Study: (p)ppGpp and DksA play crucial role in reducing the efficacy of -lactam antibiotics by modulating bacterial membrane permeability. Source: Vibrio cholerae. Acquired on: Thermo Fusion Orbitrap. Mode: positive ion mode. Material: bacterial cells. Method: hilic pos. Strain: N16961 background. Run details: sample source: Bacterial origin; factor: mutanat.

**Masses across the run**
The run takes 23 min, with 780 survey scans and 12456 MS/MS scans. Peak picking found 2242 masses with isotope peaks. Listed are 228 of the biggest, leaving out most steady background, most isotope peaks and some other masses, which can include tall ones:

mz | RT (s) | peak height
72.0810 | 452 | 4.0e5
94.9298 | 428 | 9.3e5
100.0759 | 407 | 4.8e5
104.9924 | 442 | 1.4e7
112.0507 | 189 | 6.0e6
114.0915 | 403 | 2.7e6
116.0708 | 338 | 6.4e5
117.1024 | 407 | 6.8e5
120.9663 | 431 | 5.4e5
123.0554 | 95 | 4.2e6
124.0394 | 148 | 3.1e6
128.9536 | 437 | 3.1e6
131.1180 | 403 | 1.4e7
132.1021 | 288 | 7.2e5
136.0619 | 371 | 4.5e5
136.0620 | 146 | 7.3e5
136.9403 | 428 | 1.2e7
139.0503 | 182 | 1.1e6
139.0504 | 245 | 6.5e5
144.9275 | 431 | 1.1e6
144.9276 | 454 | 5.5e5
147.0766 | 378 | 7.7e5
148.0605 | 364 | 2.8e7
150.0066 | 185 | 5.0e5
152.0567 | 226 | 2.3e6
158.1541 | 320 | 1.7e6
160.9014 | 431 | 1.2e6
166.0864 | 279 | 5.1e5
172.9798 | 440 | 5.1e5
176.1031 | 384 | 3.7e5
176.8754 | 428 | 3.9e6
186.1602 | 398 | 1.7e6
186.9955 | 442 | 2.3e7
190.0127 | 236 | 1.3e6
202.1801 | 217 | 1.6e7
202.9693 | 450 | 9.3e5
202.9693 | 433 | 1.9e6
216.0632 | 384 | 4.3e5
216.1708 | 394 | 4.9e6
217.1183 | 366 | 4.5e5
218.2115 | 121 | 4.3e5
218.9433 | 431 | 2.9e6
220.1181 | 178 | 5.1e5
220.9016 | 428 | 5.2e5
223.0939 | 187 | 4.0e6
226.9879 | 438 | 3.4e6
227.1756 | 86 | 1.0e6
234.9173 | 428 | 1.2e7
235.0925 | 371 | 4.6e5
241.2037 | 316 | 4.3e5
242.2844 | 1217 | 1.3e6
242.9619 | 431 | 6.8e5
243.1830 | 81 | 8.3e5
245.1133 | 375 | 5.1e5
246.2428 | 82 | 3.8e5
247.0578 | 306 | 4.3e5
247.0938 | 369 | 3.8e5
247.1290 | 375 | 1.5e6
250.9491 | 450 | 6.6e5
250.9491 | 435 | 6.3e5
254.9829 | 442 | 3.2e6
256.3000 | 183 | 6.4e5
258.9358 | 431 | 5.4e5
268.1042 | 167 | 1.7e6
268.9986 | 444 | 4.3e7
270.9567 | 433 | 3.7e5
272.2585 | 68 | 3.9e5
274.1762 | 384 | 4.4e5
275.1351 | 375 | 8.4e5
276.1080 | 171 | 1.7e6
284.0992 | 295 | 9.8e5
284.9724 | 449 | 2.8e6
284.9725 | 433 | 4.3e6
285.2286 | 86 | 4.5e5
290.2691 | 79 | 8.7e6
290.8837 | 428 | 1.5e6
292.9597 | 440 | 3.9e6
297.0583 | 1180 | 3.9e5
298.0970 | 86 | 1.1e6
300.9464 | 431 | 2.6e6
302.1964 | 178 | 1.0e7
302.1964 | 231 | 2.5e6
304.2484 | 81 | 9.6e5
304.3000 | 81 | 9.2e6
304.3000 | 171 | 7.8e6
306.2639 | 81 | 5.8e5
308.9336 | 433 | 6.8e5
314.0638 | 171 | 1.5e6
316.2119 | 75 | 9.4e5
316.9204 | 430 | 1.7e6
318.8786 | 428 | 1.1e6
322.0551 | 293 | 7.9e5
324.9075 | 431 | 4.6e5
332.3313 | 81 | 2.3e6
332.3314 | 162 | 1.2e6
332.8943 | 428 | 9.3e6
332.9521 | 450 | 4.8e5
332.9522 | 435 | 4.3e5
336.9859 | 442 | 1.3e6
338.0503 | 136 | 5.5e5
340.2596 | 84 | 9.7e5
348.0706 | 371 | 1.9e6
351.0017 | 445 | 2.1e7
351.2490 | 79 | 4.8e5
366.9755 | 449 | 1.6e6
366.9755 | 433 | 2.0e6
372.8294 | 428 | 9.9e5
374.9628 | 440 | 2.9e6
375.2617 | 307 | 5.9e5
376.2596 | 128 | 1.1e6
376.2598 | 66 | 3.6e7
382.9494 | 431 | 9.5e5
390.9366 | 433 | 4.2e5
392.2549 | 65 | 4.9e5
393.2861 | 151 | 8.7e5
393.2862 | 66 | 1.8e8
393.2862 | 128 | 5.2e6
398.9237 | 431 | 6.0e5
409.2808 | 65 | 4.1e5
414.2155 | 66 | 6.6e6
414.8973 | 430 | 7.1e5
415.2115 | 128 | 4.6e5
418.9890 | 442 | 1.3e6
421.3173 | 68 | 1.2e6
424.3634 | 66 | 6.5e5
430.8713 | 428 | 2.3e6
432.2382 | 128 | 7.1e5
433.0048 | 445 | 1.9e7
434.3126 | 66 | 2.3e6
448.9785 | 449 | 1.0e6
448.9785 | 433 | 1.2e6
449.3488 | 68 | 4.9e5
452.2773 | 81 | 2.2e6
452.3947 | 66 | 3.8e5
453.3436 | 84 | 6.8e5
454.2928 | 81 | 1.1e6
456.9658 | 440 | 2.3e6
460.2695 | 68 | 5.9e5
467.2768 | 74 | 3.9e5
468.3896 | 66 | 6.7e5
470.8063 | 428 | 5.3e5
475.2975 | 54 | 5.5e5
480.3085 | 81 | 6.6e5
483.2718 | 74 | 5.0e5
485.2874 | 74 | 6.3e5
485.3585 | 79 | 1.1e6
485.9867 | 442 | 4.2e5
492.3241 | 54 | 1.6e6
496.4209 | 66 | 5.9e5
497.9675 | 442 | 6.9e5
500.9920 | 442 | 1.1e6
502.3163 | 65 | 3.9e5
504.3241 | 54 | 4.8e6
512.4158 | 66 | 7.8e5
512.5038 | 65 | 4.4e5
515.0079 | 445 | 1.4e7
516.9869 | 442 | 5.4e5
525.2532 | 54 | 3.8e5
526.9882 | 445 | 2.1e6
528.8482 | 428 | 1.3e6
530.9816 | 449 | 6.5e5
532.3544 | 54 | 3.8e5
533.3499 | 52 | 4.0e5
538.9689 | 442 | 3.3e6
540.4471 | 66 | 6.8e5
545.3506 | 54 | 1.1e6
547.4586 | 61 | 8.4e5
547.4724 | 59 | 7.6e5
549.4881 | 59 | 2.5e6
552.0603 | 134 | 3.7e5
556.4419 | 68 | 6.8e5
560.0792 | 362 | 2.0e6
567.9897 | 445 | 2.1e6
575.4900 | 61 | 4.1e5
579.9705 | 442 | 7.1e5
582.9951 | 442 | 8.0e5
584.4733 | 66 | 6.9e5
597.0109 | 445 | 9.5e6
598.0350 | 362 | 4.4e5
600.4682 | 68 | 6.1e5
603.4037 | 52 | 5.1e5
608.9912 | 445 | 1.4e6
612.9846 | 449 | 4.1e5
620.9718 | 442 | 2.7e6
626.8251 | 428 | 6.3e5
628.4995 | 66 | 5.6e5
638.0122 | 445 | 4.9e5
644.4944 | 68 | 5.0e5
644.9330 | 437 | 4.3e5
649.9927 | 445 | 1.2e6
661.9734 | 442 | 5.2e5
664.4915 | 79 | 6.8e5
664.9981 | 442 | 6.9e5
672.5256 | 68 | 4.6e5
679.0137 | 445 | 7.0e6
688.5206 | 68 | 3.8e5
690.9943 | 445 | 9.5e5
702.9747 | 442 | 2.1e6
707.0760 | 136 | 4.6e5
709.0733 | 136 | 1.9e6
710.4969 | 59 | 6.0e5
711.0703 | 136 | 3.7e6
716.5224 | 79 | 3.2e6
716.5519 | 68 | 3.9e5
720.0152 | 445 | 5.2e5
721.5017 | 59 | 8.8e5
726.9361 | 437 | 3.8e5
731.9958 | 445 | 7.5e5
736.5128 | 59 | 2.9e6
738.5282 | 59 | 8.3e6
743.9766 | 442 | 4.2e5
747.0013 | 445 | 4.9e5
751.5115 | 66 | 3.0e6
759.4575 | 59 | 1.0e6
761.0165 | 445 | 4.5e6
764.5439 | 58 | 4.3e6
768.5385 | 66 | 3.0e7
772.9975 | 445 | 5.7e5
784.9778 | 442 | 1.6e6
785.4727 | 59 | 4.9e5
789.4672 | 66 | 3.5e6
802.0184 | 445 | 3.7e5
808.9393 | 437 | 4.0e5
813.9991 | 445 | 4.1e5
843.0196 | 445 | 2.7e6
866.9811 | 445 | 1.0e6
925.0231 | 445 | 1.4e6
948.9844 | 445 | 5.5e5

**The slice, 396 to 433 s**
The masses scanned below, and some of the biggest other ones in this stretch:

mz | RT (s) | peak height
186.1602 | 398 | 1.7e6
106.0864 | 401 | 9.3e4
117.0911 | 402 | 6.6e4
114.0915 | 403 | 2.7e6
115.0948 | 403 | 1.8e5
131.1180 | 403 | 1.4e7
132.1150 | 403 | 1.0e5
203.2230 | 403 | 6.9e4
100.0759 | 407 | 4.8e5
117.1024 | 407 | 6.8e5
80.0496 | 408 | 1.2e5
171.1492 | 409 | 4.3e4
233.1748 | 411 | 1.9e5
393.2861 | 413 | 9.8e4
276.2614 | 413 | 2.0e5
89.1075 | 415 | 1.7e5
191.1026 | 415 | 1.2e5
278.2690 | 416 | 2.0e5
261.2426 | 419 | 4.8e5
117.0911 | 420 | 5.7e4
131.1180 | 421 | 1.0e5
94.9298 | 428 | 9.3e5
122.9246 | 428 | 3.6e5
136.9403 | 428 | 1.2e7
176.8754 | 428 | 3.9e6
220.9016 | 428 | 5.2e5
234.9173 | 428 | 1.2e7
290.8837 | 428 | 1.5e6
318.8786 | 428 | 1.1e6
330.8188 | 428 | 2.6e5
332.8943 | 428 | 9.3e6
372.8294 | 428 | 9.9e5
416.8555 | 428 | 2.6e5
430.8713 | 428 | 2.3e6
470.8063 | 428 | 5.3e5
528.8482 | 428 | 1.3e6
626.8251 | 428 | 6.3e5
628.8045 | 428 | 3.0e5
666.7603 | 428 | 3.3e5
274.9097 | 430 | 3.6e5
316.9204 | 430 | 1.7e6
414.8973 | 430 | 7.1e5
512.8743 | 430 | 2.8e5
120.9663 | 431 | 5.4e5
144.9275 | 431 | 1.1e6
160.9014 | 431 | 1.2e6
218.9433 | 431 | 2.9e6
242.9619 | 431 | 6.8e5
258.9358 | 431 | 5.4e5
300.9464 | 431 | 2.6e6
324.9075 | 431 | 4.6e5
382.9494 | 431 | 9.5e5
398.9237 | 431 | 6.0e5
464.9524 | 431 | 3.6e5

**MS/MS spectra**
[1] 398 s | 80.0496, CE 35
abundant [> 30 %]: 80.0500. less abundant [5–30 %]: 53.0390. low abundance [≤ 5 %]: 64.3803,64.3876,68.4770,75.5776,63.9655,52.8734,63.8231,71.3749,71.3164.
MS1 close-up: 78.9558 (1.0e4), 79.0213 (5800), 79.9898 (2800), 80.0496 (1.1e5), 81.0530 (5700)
The ion is C5H6N+. A better scan would help confirm this.

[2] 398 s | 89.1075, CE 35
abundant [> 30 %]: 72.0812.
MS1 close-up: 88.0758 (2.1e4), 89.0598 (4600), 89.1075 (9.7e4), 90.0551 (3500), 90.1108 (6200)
[M+H]+ of C4H12N2, probably Putrescine, NCCCCN. Class: Organonitrogen compounds. A better scan would help confirm this.
Peaks:
  72.0812 C4H10N+
Structure candidates for C4H12N2 [M+H]+, most likely first:
  Putrescine, NCCCCN 89%
  none of these 11%

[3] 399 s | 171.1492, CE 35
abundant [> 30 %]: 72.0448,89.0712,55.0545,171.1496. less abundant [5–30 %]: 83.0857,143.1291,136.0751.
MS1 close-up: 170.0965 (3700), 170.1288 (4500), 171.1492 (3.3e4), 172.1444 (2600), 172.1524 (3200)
C9H19N2O+; most likely C9H18N2O as [M+H]+. No structure assigned.
Peaks:
  55.0545 C4H7+
  72.0448 C3H6NO+
  83.0857 C6H11+
  89.0712 C3H9N2O+
  171.1496 C9H19N2O+ precursor
Structure candidates for C9H18N2O [M+H]+, most likely first:
  3-Cyclohexyl-1,1-dimethylurea, CN(C)C(=O)NC1CCCCC1 14%
  none of these 86%

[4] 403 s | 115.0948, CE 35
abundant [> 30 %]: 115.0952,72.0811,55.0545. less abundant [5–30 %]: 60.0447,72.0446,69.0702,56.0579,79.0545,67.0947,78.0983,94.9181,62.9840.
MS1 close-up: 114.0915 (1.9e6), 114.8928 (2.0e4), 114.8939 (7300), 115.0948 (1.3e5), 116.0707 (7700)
C6H12NO+; most likely C6H11NO as [M+H]+. No structure assigned. The selected precursor is its M+1 isotope peak.

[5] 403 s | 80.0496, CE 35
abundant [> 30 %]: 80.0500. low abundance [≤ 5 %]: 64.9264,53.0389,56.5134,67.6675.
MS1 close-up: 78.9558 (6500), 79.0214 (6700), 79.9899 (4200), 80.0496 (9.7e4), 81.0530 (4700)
The ion is C5H6N+. A better scan would help confirm this.

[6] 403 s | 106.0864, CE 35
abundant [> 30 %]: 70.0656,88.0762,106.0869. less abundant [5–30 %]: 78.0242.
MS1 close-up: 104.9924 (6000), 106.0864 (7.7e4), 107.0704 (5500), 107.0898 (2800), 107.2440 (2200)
C4H12NO2+; most likely C4H11NO2 as [M+H]+. No structure assigned.
Peaks:
  70.0656 C4H8N+
  88.0762 C4H10NO+
  106.0869 C4H12NO2+ precursor
Structure candidates for C4H11NO2 [M+H]+, most likely first:
  Diethanolamine, OCCNCCO 37%
  3-aminobutane-1,3-diol, CC(N)(O)CCO 8%
  1-aminobutane-1,3-diol, CC(O)CC(N)O 7%
  none of these 48%

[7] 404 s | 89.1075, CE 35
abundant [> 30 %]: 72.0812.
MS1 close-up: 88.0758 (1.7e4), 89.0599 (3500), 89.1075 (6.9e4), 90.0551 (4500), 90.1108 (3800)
[M+H]+ of C4H12N2, probably Putrescine, NCCCCN. Class: Organonitrogen compounds. A better scan would help confirm this.
Peaks:
  72.0812 C4H10N+
Structure candidates for C4H12N2 [M+H]+, most likely first:
  Putrescine, NCCCCN 89%
  none of these 11%

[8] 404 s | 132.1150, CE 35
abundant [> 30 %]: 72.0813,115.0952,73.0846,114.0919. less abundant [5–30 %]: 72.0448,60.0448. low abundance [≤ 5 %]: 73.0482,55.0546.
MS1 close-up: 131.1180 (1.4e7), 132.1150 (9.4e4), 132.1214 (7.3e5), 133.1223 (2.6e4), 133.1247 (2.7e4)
No formula scored well. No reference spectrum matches. The spectrum may be mixed.

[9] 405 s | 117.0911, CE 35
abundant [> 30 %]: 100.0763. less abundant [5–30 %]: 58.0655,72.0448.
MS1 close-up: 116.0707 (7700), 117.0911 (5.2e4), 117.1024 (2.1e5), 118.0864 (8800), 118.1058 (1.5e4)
Ion formula probably C6H13O2+. A better scan would help confirm this. Some main peaks are unassigned, so the spectrum may be mixed. The spectrum may be mixed.

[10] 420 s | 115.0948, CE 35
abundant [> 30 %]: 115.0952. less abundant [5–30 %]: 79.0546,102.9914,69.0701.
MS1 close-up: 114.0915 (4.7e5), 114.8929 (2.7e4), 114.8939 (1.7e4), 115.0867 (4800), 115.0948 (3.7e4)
The ion is C6H12NO+. The selected precursor is its M+1 isotope peak. The spectrum may be mixed.

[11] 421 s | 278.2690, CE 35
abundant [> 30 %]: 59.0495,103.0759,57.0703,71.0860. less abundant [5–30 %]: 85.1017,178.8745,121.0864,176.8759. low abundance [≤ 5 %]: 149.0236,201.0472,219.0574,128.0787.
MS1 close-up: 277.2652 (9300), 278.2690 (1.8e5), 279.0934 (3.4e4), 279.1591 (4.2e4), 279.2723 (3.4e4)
[M+NH4]+ of C15H32O3; a weak lead is 1-[2-(2-methoxyethoxy)ethoxy]decane, CCCCCCCCCCOCCOCCOC or something close to it. Class: Organooxygen compounds.
Peaks:
  57.0703 C4H9+
  59.0495 C3H7O+
  71.0860 C5H11+
  85.1017 C6H13+
  103.0759 C5H11O2+
  121.0864 C5H13O3+

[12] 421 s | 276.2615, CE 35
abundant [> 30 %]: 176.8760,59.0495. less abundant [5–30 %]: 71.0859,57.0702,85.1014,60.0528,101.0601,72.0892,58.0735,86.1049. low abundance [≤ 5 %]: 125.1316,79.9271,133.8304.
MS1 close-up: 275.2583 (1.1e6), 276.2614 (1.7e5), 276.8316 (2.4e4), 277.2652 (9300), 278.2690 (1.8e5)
C16H35O3+; most likely C16H34O3 as [M+H]+. No structure assigned. The selected precursor is its M+1 isotope peak.

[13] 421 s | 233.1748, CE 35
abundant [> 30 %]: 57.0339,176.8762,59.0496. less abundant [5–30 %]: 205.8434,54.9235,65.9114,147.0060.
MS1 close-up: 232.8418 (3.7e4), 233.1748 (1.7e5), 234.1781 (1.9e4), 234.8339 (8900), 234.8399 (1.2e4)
The ion is C12H25O4+. A better scan would help confirm this.
Peaks:
  57.0339 C3H5O+
  59.0496 C3H7O+
Structure candidates for C12H24O4 [M+H]+, most likely first:
  CC=COCC(C)OCC(C)OCC(C)O 5%
  CC=COC(C)COCC(C)OCC(C)O (in silico) 5%
  3-[3-(3-prop-2-enoxypropoxy)propoxy]propan-1-ol, C=CCOCCCOCCCOCCCO 4%
  none of these 86%

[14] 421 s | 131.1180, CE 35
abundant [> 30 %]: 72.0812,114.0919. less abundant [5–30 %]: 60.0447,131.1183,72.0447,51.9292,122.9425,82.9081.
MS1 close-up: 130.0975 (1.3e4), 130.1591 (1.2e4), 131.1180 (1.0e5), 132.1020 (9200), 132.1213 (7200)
[M+H]+ of C6H14N2O, probably N-acetylputrescine, CC(=O)NCCCCN.
Peaks:
  60.0447 C2H6NO+
  72.0447 C3H6NO+
  72.0812 C4H10N+ (*CCCCN)
  114.0919 C6H12NO+
  131.1183 C6H15N2O+ precursor
Structure candidates for C6H14N2O [M+H]+, most likely first:
  N-acetylputrescine, CC(=O)NCCCCN 83%
  none of these 17%

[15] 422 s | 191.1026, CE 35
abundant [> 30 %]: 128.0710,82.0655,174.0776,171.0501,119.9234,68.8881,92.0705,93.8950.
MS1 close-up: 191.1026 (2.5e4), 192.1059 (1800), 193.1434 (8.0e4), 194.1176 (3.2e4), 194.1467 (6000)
Tentatively 2,6-diaminopimelic acid, NC(CCCC(N)C(=O)O)C(=O)O (C7H14N2O4, [M+H]+).
Peaks:
  82.0655 C5H8N+
  92.0705 C3H10NO2+
  128.0710 C6H10NO2+
  174.0776 C7H12NO4+
Structure candidates for C7H14N2O4 [M+H]+, most likely first:
  2,6-diaminopimelic acid, NC(CCCC(N)C(=O)O)C(=O)O 61%
  2,7-diamino-6-hydroxy-5-oxoheptanoic acid, NCC(O)C(=O)CCC(N)C(=O)O 6%
  none of these 33%

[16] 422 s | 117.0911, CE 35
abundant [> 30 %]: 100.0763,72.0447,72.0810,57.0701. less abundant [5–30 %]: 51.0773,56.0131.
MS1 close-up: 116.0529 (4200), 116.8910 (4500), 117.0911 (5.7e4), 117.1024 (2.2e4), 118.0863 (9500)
C6H13O2+; most likely C6H12O2 as [M+H]+. No structure assigned. Some main peaks are unassigned, so the spectrum may be mixed.

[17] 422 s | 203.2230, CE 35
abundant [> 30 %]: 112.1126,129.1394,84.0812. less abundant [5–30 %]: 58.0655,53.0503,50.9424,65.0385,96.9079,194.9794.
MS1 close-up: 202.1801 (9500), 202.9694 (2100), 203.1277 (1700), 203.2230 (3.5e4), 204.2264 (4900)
Best structure, with high confidence: Spermine, NCCCNCCCCNCCCN (C10H26N4, [M+H]+).
Peaks:
  58.0655 C3H8N+
  65.0385 C5H5+
  84.0812 C5H10N+
  129.1394 C7H17N2+ (*CCCCNCCCN)
Structure candidates for C10H26N4 [M+H]+, most likely first:
  Spermine, NCCCNCCCCNCCCN 91%
  none of these 9%

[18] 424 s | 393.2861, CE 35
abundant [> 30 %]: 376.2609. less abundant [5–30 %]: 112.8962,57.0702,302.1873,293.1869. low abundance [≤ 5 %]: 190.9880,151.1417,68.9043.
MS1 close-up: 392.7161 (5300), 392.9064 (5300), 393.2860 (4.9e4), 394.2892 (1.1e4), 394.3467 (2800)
[M+NH4]+ of C21H33N3O3; a weak lead is CC(C)(C)C(=O)Nc1cc(NC(=O)C(C)(C)C)cc(NC(=O)C(C)(C)C)c1 or something close to it.
Peaks:
  57.0702 C4H9+
  293.1869 C16H25N2O3+
  376.2609 C21H34N3O3+
Structure candidates for C21H33N3O3 [M+NH4]+, most likely first:
  CC(C)(C)C(=O)Nc1cc(NC(=O)C(C)(C)C)cc(NC(=O)C(C)(C)C)c1 36%
  none of these 64%

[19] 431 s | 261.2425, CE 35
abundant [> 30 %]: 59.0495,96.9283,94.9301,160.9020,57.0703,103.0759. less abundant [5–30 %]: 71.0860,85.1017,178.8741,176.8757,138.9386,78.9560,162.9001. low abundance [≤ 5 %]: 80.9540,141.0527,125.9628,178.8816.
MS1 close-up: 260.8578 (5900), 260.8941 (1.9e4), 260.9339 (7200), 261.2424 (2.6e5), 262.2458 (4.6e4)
Ion formula probably C15H33O3+. This ion alone may not settle the call.
Peaks:
  57.0703 C4H9+
  59.0495 C3H7O+
  71.0860 C5H11+
  85.1017 C6H13+
  103.0759 C5H11O2+

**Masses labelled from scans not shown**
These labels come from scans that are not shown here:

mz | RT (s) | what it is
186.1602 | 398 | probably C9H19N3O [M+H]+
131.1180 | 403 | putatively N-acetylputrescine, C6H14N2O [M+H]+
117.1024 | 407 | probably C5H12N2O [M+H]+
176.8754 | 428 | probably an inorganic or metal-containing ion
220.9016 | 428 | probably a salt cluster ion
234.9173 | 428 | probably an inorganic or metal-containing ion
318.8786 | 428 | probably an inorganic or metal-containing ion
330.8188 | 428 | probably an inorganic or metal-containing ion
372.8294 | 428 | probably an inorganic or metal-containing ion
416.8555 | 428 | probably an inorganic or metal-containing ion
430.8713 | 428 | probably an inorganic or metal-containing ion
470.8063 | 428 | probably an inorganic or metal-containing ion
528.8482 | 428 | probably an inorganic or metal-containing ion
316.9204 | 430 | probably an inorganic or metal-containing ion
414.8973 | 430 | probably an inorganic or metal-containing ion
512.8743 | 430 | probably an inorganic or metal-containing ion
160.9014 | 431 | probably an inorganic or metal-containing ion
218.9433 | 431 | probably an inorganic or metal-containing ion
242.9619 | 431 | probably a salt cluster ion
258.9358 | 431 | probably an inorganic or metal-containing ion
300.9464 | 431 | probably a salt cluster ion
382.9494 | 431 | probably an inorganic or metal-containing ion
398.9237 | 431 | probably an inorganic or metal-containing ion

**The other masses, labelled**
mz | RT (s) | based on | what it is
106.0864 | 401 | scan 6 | probably C4H11NO2 [M+H]+
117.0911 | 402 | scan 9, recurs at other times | tentatively C6H13O2+ (the spectrum may be mixed) (perhaps background, or a peak's tail)
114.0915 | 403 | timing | probably [M+H-NH3]+ of the molecule that gives 131.1180 (putatively N-acetylputrescine)
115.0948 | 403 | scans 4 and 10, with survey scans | probably an isotope peak of 114.0915
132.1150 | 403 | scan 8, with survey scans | probably an isotope peak of 131.1180
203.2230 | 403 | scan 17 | Spermine, C10H26N4 [M+H]+
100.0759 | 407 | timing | probably [M+H-NH3]+ of the molecule that gives 117.1024 (C5H12N2O)
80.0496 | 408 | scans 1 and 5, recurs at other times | probably C5H6N+ (perhaps background, or a peak's tail)
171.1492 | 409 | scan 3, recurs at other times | probably C9H18N2O [M+H]+ (perhaps background, or a peak's tail)
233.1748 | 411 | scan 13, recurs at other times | probably C12H25O4+ (perhaps background, or a peak's tail)
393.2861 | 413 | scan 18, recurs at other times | tentatively CC(C)(C)C(=O)Nc1cc(NC(=O)C(C)(C)C)cc(NC(=O)C(C)(C)C)c1 or an isomer, C21H33N3O3 [M+NH4]+, usually a lab contaminant (perhaps background, or a peak's tail)
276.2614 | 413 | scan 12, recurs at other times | perhaps an isotope peak of C16H35O3+ (perhaps background, or a peak's tail)
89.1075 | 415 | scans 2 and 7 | likely Putrescine, C4H12N2 [M+H]+
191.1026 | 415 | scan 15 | tentatively 2,6-diaminopimelic acid, C7H14N2O4 [M+H]+
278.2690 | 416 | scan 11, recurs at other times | tentatively 1-[2-(2-methoxyethoxy)ethoxy]decane or an isomer, C15H32O3 [M+NH4]+, usually a lab contaminant (perhaps background, or a peak's tail)
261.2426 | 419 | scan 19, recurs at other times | tentatively C15H33O3+ (perhaps background, or a peak's tail)
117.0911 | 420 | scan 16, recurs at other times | probably C6H12O2 [M+H]+ (the spectrum may be mixed) (perhaps background, or a peak's tail)
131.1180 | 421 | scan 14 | likely N-acetylputrescine, C6H14N2O [M+H]+
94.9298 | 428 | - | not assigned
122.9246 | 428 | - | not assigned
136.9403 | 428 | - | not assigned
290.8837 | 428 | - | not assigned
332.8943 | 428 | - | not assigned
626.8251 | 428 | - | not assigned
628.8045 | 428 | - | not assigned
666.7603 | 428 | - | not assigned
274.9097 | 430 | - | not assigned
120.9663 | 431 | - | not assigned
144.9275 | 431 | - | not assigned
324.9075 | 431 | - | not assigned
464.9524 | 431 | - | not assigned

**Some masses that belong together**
- At 403 s, 2 masses probably come from one molecule, putatively N-acetylputrescine (C6H14N2O): 131.1180 [M+H]+ and 114.0915 [M+H-NH3]+.
- At 407 s, 2 masses probably come from one molecule, C5H12N2O: 117.1024 [M+H]+ and 100.0759 [M+H-NH3]+.